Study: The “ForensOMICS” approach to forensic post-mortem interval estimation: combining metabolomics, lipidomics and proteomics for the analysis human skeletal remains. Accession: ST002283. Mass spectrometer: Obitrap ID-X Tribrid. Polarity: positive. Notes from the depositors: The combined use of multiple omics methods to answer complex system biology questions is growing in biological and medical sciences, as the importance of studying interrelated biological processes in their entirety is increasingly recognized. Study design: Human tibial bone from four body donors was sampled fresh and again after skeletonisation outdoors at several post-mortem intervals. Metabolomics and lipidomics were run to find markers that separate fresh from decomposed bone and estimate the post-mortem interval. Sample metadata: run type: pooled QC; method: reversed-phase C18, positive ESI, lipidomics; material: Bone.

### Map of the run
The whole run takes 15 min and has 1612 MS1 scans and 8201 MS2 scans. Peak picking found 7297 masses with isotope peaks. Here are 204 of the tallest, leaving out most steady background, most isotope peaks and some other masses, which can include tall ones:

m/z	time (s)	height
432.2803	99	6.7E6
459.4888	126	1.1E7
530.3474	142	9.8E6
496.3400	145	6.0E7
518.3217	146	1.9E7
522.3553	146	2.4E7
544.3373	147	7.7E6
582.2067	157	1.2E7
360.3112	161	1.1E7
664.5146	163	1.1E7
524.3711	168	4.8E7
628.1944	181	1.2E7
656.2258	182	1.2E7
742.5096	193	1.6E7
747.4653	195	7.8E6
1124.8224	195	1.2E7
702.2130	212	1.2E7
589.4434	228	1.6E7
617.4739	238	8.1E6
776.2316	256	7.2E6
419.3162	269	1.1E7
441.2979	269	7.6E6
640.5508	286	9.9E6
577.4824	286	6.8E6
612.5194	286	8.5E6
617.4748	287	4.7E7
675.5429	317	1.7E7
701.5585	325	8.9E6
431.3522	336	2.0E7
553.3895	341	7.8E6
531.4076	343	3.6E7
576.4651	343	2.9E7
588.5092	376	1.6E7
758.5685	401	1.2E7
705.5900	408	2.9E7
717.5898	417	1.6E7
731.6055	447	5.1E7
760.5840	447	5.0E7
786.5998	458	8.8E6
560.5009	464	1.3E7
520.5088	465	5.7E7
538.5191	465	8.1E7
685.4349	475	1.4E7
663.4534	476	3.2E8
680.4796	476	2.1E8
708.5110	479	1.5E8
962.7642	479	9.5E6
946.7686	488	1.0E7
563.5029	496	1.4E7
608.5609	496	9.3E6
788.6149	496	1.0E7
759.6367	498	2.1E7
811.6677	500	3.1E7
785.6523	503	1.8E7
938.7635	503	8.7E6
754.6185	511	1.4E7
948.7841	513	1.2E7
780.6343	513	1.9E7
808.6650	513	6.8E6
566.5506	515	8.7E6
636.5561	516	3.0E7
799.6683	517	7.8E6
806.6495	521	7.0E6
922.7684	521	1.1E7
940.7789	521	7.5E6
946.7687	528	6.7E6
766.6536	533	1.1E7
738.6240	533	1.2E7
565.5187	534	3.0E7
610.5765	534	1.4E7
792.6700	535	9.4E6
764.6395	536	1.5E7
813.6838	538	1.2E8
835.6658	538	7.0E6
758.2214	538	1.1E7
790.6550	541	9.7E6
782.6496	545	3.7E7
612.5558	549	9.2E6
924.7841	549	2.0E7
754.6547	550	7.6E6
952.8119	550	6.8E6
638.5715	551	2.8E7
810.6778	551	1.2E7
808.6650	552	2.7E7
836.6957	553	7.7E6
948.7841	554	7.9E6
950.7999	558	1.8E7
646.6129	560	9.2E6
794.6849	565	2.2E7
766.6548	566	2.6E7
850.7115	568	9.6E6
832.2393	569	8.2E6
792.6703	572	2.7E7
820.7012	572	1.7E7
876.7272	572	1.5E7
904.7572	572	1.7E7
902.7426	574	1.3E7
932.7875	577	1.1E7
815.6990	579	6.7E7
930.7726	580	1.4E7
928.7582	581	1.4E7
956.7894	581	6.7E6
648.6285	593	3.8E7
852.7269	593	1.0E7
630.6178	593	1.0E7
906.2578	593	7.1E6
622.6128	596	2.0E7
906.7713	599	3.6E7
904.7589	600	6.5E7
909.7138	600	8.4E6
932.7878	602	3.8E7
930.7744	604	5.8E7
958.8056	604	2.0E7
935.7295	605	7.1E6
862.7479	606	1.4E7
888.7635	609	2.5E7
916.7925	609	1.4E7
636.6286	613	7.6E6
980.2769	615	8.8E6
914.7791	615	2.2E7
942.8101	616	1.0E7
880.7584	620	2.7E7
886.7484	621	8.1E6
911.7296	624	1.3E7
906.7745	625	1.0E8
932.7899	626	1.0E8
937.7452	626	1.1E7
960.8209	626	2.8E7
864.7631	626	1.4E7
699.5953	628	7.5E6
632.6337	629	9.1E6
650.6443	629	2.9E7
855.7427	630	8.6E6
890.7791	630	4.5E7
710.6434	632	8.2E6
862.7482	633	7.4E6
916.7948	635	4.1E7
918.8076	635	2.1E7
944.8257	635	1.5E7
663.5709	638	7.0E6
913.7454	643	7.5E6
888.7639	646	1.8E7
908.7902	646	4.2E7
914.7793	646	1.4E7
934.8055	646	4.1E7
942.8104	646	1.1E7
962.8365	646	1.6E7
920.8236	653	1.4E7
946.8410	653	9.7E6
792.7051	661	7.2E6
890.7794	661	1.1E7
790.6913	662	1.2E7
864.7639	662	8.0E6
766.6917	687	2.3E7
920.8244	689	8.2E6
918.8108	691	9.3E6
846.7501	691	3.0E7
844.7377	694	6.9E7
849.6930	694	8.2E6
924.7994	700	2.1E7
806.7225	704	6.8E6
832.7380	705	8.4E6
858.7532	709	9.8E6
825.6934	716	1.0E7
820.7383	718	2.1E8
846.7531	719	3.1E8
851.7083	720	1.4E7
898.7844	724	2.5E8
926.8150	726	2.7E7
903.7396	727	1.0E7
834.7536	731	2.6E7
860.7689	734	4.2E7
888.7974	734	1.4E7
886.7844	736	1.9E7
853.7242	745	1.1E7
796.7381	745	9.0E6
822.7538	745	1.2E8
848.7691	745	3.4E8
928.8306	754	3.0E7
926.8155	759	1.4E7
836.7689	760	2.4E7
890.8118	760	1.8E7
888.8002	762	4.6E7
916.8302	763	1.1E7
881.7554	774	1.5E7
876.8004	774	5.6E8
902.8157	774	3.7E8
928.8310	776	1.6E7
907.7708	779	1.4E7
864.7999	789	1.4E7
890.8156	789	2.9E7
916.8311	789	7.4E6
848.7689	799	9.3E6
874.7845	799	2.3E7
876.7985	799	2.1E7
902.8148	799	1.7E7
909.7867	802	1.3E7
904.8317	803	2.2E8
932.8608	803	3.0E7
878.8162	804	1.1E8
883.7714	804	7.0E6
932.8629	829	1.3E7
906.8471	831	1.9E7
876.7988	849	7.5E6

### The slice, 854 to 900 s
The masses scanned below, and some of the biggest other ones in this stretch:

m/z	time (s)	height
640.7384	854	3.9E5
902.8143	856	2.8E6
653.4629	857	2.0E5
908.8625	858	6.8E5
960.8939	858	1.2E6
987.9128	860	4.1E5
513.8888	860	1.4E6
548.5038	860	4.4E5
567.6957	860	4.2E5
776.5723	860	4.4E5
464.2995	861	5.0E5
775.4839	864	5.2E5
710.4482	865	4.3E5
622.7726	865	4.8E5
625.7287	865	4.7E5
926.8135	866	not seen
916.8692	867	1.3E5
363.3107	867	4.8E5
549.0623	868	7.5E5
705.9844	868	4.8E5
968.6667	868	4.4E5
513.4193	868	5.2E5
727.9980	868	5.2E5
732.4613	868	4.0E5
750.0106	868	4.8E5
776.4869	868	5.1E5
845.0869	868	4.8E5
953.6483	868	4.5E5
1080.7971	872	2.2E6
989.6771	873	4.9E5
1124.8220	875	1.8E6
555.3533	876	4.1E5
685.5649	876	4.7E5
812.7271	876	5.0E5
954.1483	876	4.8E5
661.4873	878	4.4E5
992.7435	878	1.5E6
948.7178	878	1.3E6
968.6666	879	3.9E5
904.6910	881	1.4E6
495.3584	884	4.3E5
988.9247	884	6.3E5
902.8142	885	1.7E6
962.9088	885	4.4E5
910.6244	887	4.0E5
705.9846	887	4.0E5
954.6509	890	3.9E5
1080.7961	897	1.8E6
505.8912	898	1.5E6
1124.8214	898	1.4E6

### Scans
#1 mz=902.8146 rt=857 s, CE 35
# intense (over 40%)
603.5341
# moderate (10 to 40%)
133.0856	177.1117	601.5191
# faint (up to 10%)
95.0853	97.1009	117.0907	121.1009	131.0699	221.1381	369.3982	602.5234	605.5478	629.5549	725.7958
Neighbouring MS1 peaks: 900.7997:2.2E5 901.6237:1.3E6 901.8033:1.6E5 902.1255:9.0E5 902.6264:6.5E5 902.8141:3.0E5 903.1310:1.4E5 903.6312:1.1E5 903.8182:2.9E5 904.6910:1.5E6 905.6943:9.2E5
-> Ion formula probably C57H108NO6+. The spectrum may be mixed.
Peak formulas, by exact mass: 95.0853 = C7H11+; 97.1009 = C7H13+; 117.0907 = C6H13O2+; 601.5191 = C39H69O4+; 603.5341 = C39H71O4+; 605.5478 = C39H73O4+

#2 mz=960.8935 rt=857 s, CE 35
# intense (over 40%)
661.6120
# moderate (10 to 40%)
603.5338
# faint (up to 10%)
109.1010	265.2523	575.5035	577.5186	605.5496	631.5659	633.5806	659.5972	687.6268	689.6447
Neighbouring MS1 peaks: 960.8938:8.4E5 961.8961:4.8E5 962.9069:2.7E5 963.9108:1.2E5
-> Lipid: TG 58:2 (C61H114O6, [M+NH4]+). Only the total of carbons and double bonds is known.
Peak formulas, by exact mass: 265.2523 = C18H33O+; 575.5035 = C37H67O4+; 577.5186 = C37H69O4+; 603.5338 = C39H71O4+; 605.5496 = C39H73O4+; 631.5659 = C41H75O4+; 633.5806 = C41H77O4+; 659.5972 = C43H79O4+; 661.6120 = C43H81O4+; 687.6268 = C45H83O4+

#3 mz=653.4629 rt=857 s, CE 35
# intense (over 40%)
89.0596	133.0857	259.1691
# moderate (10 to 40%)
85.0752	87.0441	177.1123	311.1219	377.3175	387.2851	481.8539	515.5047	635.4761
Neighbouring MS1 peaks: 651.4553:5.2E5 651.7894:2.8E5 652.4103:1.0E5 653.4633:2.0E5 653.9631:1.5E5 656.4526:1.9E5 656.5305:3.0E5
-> By mass alone: 89.0596 C4H9O2+, 87.0441 C4H7O2+, 85.0752 C4H9N2+. Commonly read as 89.0596 (polyethylene glycol unit), though other structures fit.

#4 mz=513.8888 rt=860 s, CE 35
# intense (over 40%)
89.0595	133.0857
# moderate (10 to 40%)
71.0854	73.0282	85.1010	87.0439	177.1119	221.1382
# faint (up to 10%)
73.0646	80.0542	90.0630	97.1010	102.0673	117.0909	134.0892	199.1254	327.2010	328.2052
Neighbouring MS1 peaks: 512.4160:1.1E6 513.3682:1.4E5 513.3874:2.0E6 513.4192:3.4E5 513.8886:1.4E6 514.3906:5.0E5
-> By mass alone: 89.0595 C4H9O2+, 87.0439 C4H7O2+, 85.1010 C6H13+, 73.0646 C4H9O+, 73.0282 C3H5O2+, 71.0854 C5H11+. Commonly read as 89.0595 (polyethylene glycol unit), though other structures fit. The spectrum may be mixed.

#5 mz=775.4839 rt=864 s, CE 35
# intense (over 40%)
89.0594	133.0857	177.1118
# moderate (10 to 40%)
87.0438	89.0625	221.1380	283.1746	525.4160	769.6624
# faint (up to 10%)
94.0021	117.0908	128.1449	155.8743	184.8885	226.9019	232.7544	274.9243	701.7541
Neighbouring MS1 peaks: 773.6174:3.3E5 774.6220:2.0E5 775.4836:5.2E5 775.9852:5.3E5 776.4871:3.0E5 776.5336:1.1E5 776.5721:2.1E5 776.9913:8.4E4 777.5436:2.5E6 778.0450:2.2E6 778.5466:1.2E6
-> By mass alone: 117.0908 C6H13O2+, 89.0594 C4H9O2+, 87.0438 C4H7O2+. Commonly read as 89.0594 (polyethylene glycol unit), though other structures fit. The spectrum may be mixed.

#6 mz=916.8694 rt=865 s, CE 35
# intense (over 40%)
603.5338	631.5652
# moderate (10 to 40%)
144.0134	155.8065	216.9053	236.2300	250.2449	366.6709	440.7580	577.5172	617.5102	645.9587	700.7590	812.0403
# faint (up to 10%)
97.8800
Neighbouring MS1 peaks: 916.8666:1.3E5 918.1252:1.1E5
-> Likely formula C59H110O5 ([M+NH4]+, ion C59H114NO5+). (p = 0.95).
Peak formulas, by exact mass: 577.5172 = C37H69O4+; 603.5338 = C39H71O4+; 631.5652 = C41H75O4+

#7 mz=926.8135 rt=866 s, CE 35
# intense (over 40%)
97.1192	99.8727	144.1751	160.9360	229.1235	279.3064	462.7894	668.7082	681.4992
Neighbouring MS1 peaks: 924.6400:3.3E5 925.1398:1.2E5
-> Ion formula probably C59H108NO6+.

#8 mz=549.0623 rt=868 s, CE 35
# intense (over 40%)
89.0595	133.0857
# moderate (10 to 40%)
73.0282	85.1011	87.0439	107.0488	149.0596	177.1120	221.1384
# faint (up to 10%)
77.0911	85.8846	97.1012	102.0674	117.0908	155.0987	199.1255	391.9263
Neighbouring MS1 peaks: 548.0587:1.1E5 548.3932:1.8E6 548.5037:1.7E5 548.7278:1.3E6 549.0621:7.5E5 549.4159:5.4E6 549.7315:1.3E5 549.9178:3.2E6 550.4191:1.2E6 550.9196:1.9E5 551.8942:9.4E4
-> By mass alone: 117.0908 C6H13O2+, 107.0488 C7H7O+, 97.1012 C7H13+, 89.0595 C4H9O2+, 87.0439 C4H7O2+, 85.1011 C6H13+, 73.0282 C3H5O2+. Commonly read as 89.0595 (polyethylene glycol unit), though other structures fit. Formula candidates: C14H23N4O15P2+, score 0.46. The spectrum may be mixed.

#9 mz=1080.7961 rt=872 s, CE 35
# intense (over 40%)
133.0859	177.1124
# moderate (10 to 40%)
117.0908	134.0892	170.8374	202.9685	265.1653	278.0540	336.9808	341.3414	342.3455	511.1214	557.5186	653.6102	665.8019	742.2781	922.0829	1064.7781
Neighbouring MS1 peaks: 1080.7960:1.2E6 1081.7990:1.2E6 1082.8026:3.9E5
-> Ion formula probably C54H114NO19+. This scan alone may not settle the call.

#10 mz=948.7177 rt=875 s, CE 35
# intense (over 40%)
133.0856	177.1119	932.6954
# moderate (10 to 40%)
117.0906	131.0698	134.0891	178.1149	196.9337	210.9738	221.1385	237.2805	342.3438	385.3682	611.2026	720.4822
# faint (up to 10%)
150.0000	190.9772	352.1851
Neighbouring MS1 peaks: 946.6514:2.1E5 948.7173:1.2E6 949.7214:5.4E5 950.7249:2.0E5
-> Likely formula C48H98O16 ([M+NH4]+, ion C48H102NO16+). This scan alone may not settle the call. (p = 0.89).
Structure candidates for C48H98O16 [M+NH4]+, most likely first: CCCCCCCCCCCCCCCCCCOCCOCCOCCOCCOCCOCCOCCOCCOCCOCCOCCOCCOCCOCCOCCO, p=0.28; not listed, p=0.72
Peak formulas, by exact mass: 117.0906 = C6H13O2+; 131.0698 = C6H11O3+; 221.1385 = C10H21O5+; 385.3682 = C24H49O3+

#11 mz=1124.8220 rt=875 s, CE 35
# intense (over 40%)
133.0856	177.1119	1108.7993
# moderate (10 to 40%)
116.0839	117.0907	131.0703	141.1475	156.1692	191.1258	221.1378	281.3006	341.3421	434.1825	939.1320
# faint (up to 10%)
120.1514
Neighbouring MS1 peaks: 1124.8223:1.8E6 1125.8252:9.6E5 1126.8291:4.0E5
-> [M+NH4]+ of C56H114O20; a weak lead is CCCCCCCCCCCCCCCCCCOCCOCCOCCOCCOCCOCCOCCOCCOCCOCCOCCOCCOCCOCCOCCOCCOCCOCCOCCO or something close to it. (p = 0.52).
Structure candidates for C56H114O20 [M+NH4]+, most likely first: CCCCCCCCCCCCCCCCCCOCCOCCOCCOCCOCCOCCOCCOCCOCCOCCOCCOCCOCCOCCOCCOCCOCCOCCOCCO, p=0.33; not listed, p=0.67
Peak formulas, by exact mass: 117.0907 = C6H13O2+; 131.0703 = C6H11O3+; 221.1378 = C10H21O5+; 341.3421 = C22H45O2+

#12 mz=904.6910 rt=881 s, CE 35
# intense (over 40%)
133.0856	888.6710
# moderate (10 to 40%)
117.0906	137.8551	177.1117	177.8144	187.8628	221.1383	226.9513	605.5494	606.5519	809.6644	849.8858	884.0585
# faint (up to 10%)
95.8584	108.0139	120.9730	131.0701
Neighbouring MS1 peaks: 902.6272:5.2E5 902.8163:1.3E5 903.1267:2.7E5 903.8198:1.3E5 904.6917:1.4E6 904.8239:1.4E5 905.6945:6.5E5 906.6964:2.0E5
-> By mass alone: 131.0701 C6H11O3+, 117.0906 C6H13O2+.

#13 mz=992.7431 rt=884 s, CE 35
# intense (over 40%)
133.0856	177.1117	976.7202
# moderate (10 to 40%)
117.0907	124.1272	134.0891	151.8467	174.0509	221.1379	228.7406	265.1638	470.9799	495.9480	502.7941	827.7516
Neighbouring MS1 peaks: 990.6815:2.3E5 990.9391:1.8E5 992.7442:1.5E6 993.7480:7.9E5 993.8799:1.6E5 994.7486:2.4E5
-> [M+NH4]+ of C50H102O17; a weak lead is CCCCCCCCCCCCCCCCCCOCCOCCOCCOCCOCCOCCOCCOCCOCCOCCOCCOCCOCCOCCOCCOCCO or something close to it. (p = 0.52).
Structure candidates for C50H102O17 [M+NH4]+, most likely first: CCCCCCCCCCCCCCCCCCOCCOCCOCCOCCOCCOCCOCCOCCOCCOCCOCCOCCOCCOCCOCCOCCO, p=0.25; CC(C)CCCCCCCCCCCCCCCOCCOCCOCCOCCOCCOCCOCCOCCOCCOCCOCCOCCOCCOCCOCCOCCO, p=0.05; CCCCCCCCCCCCCCCCCCCOCC(CO)OCCOCCOCCOCCOCCOCCOCCOCCOCCOCCOCCOCCOCCOCCO (in silico), p=0.03; not listed, p=0.67
Peak formulas, by exact mass: 117.0907 = C6H13O2+; 221.1379 = C10H21O5+; 265.1638 = C12H25O6+

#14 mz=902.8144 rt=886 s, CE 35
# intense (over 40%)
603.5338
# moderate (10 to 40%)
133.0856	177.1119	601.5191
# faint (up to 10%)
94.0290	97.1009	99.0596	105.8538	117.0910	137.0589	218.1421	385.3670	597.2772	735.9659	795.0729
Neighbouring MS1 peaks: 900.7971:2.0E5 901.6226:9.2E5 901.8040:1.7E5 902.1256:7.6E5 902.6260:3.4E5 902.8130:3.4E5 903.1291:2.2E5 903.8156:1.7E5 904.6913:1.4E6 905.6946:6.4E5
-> Likely formula C57H104O6 ([M+NH4]+, ion C57H108NO6+). (p = 0.94).
Peak formulas, by exact mass: 97.1009 = C7H13+; 117.0910 = C6H13O2+; 137.0589 = C8H9O2+; 385.3670 = C24H49O3+; 601.5191 = C39H69O4+; 603.5338 = C39H71O4+

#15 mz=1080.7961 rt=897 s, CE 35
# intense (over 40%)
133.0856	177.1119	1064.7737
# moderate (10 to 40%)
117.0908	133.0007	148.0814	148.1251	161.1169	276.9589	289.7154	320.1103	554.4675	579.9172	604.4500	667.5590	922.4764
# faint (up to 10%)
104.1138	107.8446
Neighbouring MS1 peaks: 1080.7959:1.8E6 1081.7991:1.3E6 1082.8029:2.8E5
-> [M+NH4]+ of C54H110O19; a weak lead is CCCCCCCCCCCCCCCCCCOCCOCCOCCOCCOCCOCCOCCOCCOCCOCCOCCOCCOCCOCCOCCOCCOCCOCCO or something close to it. This scan alone may not settle the call. (p = 0.51).
Structure candidates for C54H110O19 [M+NH4]+, most likely first: CCCCCCCCCCCCCCCCCCOCCOCCOCCOCCOCCOCCOCCOCCOCCOCCOCCOCCOCCOCCOCCOCCOCCOCCO, p=0.36; not listed, p=0.64
Peak formulas, by exact mass: 117.0908 = C6H13O2+; 148.1251 = C11H16+•; 161.1169 = C8H17O3+; 320.1103 = C13H20O9+•

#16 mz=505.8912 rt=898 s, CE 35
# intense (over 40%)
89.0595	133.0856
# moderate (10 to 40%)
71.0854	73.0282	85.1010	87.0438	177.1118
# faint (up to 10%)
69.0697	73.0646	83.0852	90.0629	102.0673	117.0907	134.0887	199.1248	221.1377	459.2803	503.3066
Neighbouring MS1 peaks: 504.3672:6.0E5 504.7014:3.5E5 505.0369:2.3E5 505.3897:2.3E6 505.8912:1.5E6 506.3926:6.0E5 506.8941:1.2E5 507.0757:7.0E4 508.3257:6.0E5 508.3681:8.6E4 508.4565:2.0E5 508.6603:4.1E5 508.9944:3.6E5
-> By mass alone: 117.0907 C6H13O2+, 89.0595 C4H9O2+, 87.0438 C4H7O2+, 85.1010 C6H13+, 73.0646 C4H9O+, 73.0282 C3H5O2+, 71.0854 C5H11+, 69.0697 C5H9+. Commonly read as 89.0595 (polyethylene glycol unit), though other structures fit. The spectrum may be mixed.

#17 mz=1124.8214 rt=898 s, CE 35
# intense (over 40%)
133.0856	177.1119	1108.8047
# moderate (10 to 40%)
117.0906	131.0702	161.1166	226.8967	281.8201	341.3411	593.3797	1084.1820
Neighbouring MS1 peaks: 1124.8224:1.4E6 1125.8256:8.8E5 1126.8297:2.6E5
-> [M+NH4]+ of C56H114O20; a weak lead is CCCCCCCCCCCCCCCCCCOCCOCCOCCOCCOCCOCCOCCOCCOCCOCCOCCOCCOCCOCCOCCOCCOCCOCCOCCO or something close to it. (p = 0.52).
Structure candidates for C56H114O20 [M+NH4]+, most likely first: CCCCCCCCCCCCCCCCCCOCCOCCOCCOCCOCCOCCOCCOCCOCCOCCOCCOCCOCCOCCOCCOCCOCCOCCOCCO, p=0.33; not listed, p=0.67
Peak formulas, by exact mass: 117.0906 = C6H13O2+; 131.0702 = C6H11O3+; 161.1166 = C8H17O3+; 341.3411 = C22H45O2+

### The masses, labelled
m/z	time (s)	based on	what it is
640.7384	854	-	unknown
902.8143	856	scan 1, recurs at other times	tentatively C57H108NO6+ (the spectrum may be mixed) (perhaps background, or a peak's tail)
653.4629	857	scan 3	unknown
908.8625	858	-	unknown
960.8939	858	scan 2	TG 58:2, C61H114O6 [M+NH4]+
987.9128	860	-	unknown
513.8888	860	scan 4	unknown
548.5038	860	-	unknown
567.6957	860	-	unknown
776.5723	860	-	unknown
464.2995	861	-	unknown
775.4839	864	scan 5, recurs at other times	unknown (perhaps background, or a peak's tail)
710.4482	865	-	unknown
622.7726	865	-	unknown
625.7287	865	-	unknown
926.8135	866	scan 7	tentatively C59H108NO6+ (not in the survey scan, so doubtful)
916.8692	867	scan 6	probably C59H110O5 [M+NH4]+
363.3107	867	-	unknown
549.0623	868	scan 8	unknown
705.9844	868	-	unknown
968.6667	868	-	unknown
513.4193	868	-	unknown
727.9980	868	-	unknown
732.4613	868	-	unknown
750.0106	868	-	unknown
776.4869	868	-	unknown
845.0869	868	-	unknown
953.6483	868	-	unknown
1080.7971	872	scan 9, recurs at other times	tentatively C54H114NO19+ (perhaps background, or a peak's tail)
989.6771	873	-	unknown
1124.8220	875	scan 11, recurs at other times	tentatively CCCCCCCCCCCCCCCCCCOCCOCCOCCOCCOCCOCCOCCOCCOCCOCCOCCOCCOCCOCCOCCOCCOCCOCCOCCO or an isomer, C56H114O20 [M+NH4]+, usually a lab contaminant (perhaps background, or a peak's tail)
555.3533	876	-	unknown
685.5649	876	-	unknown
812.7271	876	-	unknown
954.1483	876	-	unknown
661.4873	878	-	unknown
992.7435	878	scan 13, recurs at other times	tentatively CCCCCCCCCCCCCCCCCCOCCOCCOCCOCCOCCOCCOCCOCCOCCOCCOCCOCCOCCOCCOCCOCCO or an isomer, C50H102O17 [M+NH4]+, usually a lab contaminant (perhaps background, or a peak's tail)
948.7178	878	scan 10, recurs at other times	probably C48H98O16 [M+NH4]+ (perhaps background, or a peak's tail)
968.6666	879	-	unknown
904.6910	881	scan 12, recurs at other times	unknown (perhaps background, or a peak's tail)
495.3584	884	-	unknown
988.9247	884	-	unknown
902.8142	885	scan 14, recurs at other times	probably C57H104O6 [M+NH4]+ (perhaps background, or a peak's tail)
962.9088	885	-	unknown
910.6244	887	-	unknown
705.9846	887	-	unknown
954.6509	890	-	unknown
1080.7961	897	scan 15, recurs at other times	tentatively CCCCCCCCCCCCCCCCCCOCCOCCOCCOCCOCCOCCOCCOCCOCCOCCOCCOCCOCCOCCOCCOCCOCCOCCO or an isomer, C54H110O19 [M+NH4]+, usually a lab contaminant (perhaps background, or a peak's tail)
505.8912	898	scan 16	unknown
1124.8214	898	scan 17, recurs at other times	tentatively CCCCCCCCCCCCCCCCCCOCCOCCOCCOCCOCCOCCOCCOCCOCCOCCOCCOCCOCCOCCOCCOCCOCCOCCOCCO or an isomer, C56H114O20 [M+NH4]+, usually a lab contaminant (perhaps background, or a peak's tail)